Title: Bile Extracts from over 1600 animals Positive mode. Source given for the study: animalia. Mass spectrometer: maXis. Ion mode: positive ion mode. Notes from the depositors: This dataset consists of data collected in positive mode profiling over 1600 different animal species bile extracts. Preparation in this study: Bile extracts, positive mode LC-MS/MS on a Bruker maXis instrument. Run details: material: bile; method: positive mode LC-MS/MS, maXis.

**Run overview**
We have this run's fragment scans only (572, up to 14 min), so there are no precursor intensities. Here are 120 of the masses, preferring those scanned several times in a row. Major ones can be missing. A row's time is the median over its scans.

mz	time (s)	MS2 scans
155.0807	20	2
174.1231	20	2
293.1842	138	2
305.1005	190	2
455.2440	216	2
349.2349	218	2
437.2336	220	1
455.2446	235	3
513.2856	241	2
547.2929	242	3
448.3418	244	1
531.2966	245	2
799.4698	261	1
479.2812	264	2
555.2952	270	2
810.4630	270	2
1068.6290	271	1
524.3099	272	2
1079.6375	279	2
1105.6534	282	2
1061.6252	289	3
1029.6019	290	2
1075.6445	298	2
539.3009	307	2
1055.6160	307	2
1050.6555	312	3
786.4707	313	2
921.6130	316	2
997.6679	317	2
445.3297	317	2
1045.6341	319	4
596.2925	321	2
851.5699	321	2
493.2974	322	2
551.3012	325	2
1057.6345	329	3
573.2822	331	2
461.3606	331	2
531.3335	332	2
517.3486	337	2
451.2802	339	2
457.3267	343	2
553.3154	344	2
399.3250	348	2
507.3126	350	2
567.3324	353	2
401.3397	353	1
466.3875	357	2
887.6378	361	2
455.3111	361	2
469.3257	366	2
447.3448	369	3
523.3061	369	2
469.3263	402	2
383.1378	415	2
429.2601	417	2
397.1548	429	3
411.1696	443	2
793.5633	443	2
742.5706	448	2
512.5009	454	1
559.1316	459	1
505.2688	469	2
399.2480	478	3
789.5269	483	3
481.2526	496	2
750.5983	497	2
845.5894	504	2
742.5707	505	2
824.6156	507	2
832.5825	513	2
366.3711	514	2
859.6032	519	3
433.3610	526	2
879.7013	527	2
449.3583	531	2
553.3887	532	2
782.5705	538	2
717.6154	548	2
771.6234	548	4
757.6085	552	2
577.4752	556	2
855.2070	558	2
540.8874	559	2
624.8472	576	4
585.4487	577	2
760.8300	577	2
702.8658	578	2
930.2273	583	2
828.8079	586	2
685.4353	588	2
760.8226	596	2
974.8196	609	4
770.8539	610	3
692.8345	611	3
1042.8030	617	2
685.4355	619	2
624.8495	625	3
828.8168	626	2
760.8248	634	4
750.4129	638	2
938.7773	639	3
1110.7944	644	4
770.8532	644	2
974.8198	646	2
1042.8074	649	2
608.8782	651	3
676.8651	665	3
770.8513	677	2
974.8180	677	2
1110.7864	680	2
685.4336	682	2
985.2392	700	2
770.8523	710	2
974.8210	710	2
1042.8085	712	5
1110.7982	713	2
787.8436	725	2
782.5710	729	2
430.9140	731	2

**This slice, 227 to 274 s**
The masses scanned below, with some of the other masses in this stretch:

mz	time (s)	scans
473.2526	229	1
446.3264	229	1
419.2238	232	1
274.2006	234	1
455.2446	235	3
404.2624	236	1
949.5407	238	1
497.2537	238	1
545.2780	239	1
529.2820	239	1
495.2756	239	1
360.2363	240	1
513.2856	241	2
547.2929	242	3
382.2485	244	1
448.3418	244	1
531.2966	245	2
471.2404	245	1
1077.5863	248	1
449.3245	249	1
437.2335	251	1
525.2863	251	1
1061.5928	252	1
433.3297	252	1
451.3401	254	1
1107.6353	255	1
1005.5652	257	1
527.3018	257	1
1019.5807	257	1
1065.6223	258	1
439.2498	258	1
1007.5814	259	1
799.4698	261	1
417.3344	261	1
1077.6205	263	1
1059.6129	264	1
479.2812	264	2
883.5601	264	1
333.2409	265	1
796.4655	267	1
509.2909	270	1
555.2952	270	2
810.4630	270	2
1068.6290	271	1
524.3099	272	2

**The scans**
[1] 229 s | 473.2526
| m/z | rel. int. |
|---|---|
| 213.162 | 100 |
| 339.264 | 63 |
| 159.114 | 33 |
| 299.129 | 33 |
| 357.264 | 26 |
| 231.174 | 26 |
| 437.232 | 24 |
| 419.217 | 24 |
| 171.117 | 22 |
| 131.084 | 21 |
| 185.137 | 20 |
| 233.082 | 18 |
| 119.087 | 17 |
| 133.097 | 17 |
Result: Neutral losses: 2 H2O to 437.232. No formula scored well. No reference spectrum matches.

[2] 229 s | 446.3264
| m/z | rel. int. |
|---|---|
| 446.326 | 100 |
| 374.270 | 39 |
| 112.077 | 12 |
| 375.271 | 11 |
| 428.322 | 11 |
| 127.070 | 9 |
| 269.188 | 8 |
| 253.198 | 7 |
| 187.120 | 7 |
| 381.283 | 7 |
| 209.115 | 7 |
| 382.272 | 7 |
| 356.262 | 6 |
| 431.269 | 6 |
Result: Assigned product ions: 374.270 C23H36NO3+, 269.188 C19H25O+. Ion formula probably C27H44NO4+.

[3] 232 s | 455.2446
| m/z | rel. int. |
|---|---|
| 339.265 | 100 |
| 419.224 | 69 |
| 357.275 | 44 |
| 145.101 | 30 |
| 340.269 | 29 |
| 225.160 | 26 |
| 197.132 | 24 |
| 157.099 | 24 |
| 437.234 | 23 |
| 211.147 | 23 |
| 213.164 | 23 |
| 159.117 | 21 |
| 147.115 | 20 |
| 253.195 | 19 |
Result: Assigned ions: 419.224 C24H35O4S+, 357.275 C24H37O2+. Level 3: related to the [M+H-2H2O]+ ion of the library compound, CC(CCCC(C)(O)COS(=O)(=O)O)C1CCC2C3C(O)CC4CC(O)CCC4(C)C3CC(O)C12C, with -C3H6 (-42.0470 Da). That gives C24H39O6S+. Treat the relationship as a lead only.

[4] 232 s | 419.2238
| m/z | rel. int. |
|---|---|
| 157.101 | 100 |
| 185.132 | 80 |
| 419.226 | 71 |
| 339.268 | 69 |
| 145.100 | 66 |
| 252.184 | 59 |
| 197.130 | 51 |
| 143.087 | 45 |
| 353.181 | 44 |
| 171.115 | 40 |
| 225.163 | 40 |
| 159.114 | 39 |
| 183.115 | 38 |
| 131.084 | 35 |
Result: Neutral losses: SO3 to 339.268. Small ions: 157.101 C12H13+. No formula scored well. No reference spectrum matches.

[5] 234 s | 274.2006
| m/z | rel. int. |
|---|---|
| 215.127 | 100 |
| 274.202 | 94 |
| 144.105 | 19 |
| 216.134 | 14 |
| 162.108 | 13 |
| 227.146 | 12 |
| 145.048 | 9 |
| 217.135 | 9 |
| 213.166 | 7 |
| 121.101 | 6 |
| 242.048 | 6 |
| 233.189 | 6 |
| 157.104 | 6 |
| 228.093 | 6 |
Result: Neutral losses: C3H9N to 215.127. Tentative formulas, best first: C14H28NO4+ 0.21. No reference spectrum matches.

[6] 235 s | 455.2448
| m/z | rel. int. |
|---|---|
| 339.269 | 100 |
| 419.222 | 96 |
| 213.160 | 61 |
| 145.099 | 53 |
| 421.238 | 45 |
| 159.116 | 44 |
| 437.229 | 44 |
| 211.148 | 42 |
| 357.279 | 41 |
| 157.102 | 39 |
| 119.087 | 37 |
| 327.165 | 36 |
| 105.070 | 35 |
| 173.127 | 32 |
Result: Peaks explained: 419.222 C24H35O4S+, 339.269 C21H39OS+, 211.148 C16H19+, 159.116 C12H15+. Ion formula C24H39O6S+; adduct and structure open. Confidence 0.99. Likely class: Steroids and steroid derivatives.

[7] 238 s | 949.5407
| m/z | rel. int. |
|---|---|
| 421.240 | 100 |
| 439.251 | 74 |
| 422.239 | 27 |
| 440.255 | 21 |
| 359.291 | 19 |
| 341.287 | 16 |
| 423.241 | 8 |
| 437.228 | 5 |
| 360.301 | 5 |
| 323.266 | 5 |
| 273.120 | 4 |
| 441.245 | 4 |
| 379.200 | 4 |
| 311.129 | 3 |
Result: Ion formula probably C48H85O14S2+. This ion alone may not settle the call. Confidence 0.52.

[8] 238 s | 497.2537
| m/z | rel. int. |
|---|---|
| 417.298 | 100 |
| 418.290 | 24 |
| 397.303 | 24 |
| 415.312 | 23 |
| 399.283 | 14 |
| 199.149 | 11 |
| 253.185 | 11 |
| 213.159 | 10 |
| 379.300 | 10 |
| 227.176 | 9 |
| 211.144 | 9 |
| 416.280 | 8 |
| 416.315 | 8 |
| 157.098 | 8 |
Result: Neutral losses: SO3 to 417.298. Fragments: 417.298 C24H42NaO4+, 399.283 C24H40NaO3+, 199.149 C15H19+. Ion C24H42NaO7S+, likely [M+Na]+ of C24H42O7S; structure open. Confidence 0.71.
Candidates for C24H42O7S [M+Na]+, with the chance of each:
- 38% Petromyzonol sulfate, CC(CCCOS(=O)(=O)O)C1CCC2C3C(O)CC4CC(O)CCC4(C)C3CC(O)C12C
- 5% CC(CCC(O)OS(=O)(=O)O)C1CCC2C3C(O)CC4CCCCC4(C)C3CC(O)C12C
- 5% CCC1C(O)C2C3CCC(CCCOS(=O)(=O)O)C3(C)CC(O)C2C2(C)CCC(O)CC12
- 52% not listed

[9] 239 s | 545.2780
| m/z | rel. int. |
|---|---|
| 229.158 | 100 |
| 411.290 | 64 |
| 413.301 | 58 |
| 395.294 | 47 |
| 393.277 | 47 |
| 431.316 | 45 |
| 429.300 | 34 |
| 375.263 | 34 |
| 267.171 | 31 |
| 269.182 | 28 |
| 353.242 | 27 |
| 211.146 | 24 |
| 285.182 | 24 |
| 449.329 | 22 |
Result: Ion formula probably C27H45O9S+. A better scan would help confirm this. Confidence 0.77.

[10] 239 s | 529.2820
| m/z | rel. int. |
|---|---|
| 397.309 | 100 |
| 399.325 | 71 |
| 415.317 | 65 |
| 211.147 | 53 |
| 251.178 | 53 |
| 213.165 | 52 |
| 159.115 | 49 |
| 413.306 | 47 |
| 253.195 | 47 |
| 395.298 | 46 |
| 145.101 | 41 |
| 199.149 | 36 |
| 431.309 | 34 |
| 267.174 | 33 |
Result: Ion formula probably C27H43O10+. What was isolated is the M+2 isotope of that ion.

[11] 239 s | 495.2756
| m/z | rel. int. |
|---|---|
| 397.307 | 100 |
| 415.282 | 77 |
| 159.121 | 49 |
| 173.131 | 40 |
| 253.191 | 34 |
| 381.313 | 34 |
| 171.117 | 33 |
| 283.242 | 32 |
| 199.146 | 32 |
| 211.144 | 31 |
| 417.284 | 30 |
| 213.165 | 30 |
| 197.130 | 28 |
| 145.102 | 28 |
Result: Ion formula C27H43O6S+; adduct and structure open. This ion alone may not settle the call. Confidence 0.91.

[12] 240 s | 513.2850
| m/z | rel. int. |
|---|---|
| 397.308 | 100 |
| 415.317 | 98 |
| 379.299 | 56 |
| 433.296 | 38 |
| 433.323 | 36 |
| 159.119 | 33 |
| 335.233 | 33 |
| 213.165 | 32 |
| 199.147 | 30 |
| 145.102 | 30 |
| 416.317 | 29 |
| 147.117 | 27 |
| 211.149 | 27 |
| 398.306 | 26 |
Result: Peaks explained: 415.317 C27H43O3+, 379.299 C24H43OS+, 159.119 C9H19S+. Ion formula C27H45O7S+; adduct and structure open. Confidence 0.97. Likely class: Steroids and steroid derivatives.

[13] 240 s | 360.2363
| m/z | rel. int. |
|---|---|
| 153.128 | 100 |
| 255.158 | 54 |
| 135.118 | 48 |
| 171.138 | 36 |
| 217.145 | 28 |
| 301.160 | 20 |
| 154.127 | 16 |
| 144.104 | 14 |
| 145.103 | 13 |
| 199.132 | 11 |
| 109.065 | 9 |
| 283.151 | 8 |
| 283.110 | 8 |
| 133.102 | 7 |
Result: Small ions: 135.118 C10H15+, 133.102 C10H13+. Tentative formulas, best first: C18H34NO6+ 0.60. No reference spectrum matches.

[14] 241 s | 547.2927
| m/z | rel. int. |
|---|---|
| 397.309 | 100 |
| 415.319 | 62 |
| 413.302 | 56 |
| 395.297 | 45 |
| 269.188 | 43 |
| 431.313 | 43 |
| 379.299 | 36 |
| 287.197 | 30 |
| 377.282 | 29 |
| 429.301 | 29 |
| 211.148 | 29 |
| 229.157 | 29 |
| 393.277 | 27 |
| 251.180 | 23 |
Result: Fragment formulas: 415.319 C24H47O3S+, 379.299 C24H43OS+, 269.188 C19H25O+. Ion formula C27H47O9S+; adduct and structure open. Confidence 0.99. Likely class: Steroids and steroid derivatives.

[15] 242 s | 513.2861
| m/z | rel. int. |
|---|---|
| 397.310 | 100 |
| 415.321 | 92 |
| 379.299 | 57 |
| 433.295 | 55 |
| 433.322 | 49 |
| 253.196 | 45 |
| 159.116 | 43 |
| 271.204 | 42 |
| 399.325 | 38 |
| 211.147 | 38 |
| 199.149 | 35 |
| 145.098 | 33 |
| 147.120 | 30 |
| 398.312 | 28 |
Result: Assigned ions: 415.321 C27H43O3+, 397.310 C24H45O2S+, 379.299 C24H43OS+, 271.204 C19H27O+, 211.147 C16H19+, 159.116 C12H15+. Ion formula C27H45O7S+; adduct and structure open. Confidence 0.97. Likely class: Steroids and steroid derivatives.

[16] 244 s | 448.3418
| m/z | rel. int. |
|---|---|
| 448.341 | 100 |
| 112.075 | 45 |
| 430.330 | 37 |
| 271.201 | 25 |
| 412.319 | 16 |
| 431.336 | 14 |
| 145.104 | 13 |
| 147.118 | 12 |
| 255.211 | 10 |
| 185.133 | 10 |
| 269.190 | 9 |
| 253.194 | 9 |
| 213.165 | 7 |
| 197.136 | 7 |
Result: Peaks explained: 430.330 C27H44NO3+, 412.319 C27H42NO2+, 255.211 C19H27+, 112.075 C6H10NO+. Ion formula C27H46NO4+; adduct and structure open. Confidence 0.90.
Candidates, with the chance of each:
- 15% CC1CCC2(NC1)OC1CC3C4C(O)CC5CC(O)CCC5(C)C4C(O)CC3(C)C1C2C as [M+H]+
- 15% 1beta-Hydroxycrabbogenin, C=C1CCC2(OC1)OC1CC3C4CCC5CC(O)CC(O)C5(C)C4CCC3(C)C1C2C as [M+NH4]+
- 10% Isoesculeogenin A, CC1C2C(CC3C4CCC5CC(O)CCC5(C)C4CCC32C)OC12NCC(CO)CC2O as [M+H]+
- 60% not listed

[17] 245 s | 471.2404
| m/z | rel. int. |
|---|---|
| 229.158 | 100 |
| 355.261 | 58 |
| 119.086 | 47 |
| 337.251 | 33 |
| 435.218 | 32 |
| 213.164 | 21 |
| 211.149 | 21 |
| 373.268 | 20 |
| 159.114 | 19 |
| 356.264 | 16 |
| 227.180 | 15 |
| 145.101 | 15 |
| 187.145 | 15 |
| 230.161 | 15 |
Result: Neutral losses: 2 H2O to 435.218. Fragments: 435.218 C24H35O5S+, 229.158 C16H21O+, 227.180 C17H23+, 213.164 C16H21+, 145.101 C11H13+, 119.086 C9H11+. Ion formula probably C24H39O7S+. Confidence 0.51. Likely class: Steroids and steroid derivatives.

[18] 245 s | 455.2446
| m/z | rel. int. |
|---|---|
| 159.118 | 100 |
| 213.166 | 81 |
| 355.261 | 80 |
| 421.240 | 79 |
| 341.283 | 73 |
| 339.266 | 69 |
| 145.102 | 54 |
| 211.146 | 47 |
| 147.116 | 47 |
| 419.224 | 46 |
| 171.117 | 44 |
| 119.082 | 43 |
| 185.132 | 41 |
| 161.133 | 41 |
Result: Neutral losses: 2 H2O to 419.224. Ion formula C24H39O6S+; adduct and structure open. Confidence 0.97. Likely class: Steroids and steroid derivatives. A better scan would help confirm this.

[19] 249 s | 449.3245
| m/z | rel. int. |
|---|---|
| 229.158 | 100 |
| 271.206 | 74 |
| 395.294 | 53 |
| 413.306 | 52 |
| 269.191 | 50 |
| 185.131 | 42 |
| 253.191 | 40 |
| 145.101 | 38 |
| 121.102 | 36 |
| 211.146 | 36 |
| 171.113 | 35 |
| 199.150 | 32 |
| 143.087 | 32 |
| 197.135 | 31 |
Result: Neutral losses: 2 H2O to 413.306, 3 H2O to 395.294. Assigned ions: 395.294 C27H39O2+, 271.206 C19H27O+, 229.158 C16H21O+. Ion formula C27H45O5+; adduct and structure open.

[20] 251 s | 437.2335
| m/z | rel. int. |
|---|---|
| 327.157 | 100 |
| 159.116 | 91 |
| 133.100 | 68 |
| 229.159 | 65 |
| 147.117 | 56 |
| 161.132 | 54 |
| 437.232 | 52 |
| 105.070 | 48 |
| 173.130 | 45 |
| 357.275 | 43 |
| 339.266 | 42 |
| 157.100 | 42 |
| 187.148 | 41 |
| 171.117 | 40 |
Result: Neutral losses: SO3 to 357.275. Small ions: 171.117 C13H15+, 147.117 C11H15+, 105.070 C8H9+. Tentative formulas, best first: C22H38NaO5S+ 0.17. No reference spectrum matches.

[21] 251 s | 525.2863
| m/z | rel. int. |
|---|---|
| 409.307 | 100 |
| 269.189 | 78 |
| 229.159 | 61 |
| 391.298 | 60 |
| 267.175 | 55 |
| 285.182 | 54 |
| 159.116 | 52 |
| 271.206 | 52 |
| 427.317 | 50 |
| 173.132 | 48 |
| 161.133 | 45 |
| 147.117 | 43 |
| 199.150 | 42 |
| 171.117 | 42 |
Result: Small ions: 161.133 C12H17+, 147.117 C11H15+. No formula scored well. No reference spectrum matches. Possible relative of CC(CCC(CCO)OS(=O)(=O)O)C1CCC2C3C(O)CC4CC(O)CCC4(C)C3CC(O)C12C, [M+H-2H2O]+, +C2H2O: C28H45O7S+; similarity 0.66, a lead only.

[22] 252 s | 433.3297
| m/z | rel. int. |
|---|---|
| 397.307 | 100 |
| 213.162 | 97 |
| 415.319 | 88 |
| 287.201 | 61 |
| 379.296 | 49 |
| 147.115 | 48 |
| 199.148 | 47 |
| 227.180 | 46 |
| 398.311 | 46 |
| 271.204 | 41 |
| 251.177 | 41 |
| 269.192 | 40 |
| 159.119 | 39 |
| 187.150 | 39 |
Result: Fragment formulas: 415.319 C27H43O3+, 397.307 C27H41O2+, 287.201 C19H27O2+, 213.162 C16H21+. Level 3: related to the [M+H-2H2O]+ ion of 5beta-Bufol, CC(CCCC(C)(O)CO)C1CCC2C3C(O)CC4CC(O)CCC4(C)C3CC(O)C12C, with +O (+15.9949 Da). Ion formula C27H45O4+. Probably an extra oxygen (hydroxylated or oxidized form); the site is not known. The formula is firmer than the structure.

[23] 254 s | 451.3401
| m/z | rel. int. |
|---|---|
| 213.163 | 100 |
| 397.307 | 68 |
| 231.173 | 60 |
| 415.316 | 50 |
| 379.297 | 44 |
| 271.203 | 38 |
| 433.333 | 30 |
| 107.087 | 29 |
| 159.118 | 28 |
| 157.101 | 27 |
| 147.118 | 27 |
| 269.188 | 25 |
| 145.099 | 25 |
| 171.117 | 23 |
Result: Fragments: 415.316 C27H43O3+, 397.307 C27H41O2+, 379.297 C27H39O+, 231.173 C16H23O+, 213.163 C16H21+, 159.118 C12H15+. Level 3: related to the [M+H-H2O]+ ion of 5beta-Bufol, CC(CCCC(C)(O)CO)C1CCC2C3C(O)CC4CC(O)CCC4(C)C3CC(O)C12C, with +O (+15.9949 Da). That gives C27H47O5+. The link is tentative.

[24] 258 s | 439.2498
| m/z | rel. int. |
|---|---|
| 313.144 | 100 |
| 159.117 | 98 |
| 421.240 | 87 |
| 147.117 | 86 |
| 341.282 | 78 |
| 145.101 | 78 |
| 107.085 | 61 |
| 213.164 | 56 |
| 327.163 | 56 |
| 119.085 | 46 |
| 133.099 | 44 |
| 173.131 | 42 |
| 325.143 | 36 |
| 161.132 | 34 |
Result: Peaks explained: 313.144 C16H25O4S+, 159.117 C12H15+. Level 3: related to the [M+H-2H2O]+ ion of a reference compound, CC(CCCO)C1CCC2C3C(O)CC4CC(O)CCC4(C)C3CC(O)C12C, with +O3S (+79.9568 Da). That gives C24H39O5S+. Reads as sulfate added. The link is tentative.

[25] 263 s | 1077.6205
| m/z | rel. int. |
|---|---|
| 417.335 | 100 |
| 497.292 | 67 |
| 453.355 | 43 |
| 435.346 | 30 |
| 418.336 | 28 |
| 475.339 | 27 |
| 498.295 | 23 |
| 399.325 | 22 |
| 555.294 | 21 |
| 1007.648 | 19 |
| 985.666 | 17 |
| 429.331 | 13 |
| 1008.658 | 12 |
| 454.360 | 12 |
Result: Ion formula probably C54H97N2O15S2+. This ion alone may not settle the call. Confidence 0.60.

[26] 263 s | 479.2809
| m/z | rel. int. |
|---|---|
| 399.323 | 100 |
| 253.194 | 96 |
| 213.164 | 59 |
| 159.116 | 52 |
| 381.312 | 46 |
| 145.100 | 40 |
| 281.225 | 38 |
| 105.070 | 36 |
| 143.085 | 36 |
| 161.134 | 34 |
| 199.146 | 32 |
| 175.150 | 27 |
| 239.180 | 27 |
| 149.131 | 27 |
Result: Neutral losses: SO3 to 399.323. Peaks explained: 399.323 C27H43O2+, 381.312 C27H41O+, 253.194 C19H25+, 213.164 C16H21+, 159.116 C12H15+, 145.100 C11H13+. Ion C27H43O5S+, likely [M+H-2H2O]+ of C27H46O7S; structure open. Confidence 0.79. Likely class: Steroids and steroid derivatives.

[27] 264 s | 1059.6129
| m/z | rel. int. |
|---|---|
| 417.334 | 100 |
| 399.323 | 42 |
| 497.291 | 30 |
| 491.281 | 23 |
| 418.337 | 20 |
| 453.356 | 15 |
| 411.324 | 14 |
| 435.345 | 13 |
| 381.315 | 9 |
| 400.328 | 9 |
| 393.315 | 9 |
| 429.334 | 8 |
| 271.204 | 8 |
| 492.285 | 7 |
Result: Ion formula probably C54H95N2O14S2+. A better scan would help confirm this. Confidence 0.74.
Candidates for C27H47NO7S [2M+H]+, with the chance of each:
- 7% CC(CCC(=O)NC(CO)CS(=O)(=O)O)C1CCC2C3CCC4CC(O)CCC4(C)C3CC(O)C12C
- 6% CC(CCC(=O)NC(CO)CS(=O)(=O)O)C1CCC2C3C(O)CC4CC(O)CCC4(C)C3CCC12C (in silico)
- 4% CC(CCC(=O)N(C)CCS(=O)(=O)O)C1CCC2C3C(O)C(O)C4CC(O)CCC4(C)C3CCC12C
- 83% not listed

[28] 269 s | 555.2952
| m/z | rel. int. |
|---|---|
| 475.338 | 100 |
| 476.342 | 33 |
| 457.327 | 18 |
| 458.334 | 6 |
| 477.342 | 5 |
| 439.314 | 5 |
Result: Assigned ions: 475.338 C27H48NaO5+, 457.327 C27H46NaO4+. Ion formula C27H48NaO8S+; adduct and structure open. Confidence 1.00. Likely class: Steroids and steroid derivatives.

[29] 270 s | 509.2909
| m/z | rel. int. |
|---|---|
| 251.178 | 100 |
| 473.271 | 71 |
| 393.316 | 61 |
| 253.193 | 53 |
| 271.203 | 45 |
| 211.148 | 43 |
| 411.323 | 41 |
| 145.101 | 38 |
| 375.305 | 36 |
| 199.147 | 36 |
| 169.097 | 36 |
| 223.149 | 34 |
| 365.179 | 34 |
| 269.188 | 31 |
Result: Neutral losses: 2 H2O to 473.271. Ion formula probably C28H45O6S+. This ion alone may not settle the call. Confidence 0.63.

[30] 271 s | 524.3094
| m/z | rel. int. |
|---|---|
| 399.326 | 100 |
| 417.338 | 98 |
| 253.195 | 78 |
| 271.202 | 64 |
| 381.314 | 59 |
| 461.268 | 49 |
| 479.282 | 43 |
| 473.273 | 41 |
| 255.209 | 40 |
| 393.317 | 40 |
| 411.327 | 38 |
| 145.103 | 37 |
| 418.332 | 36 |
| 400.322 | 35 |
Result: No formula scored well. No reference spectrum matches.

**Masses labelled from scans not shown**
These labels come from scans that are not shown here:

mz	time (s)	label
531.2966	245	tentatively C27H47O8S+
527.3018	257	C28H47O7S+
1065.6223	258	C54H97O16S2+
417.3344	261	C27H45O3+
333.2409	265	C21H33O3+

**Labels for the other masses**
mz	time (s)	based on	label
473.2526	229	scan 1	no label
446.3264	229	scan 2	tentatively C27H44NO4+
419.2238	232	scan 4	no label
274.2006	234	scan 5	no label
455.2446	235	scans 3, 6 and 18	C24H39O6S+
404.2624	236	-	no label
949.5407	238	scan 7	tentatively C48H85O14S2+
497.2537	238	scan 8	probably C24H42O7S [M+Na]+
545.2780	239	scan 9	tentatively C27H45O9S+
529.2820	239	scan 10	perhaps an isotope peak of C27H43O10+
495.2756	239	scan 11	probably C27H43O6S+
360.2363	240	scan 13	no label
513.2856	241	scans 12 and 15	C27H45O7S+
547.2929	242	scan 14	C27H47O9S+
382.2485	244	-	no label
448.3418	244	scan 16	C27H46NO4+
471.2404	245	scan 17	tentatively C24H39O7S+
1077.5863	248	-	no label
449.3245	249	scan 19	probably C27H45O5+
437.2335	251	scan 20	no label
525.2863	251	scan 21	no label
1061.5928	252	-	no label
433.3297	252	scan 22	C27H45O4+
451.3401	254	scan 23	C27H47O5+
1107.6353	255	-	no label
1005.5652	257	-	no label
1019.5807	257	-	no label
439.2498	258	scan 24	C24H39O5S+
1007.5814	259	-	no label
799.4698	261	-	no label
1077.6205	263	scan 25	tentatively C54H97N2O15S2+
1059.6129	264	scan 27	tentatively C54H95N2O14S2+
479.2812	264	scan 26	probably C27H46O7S [M+H-2H2O]+
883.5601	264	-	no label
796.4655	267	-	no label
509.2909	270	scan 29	tentatively C28H45O6S+
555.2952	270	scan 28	C27H48NaO8S+
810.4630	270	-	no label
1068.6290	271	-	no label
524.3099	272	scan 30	no label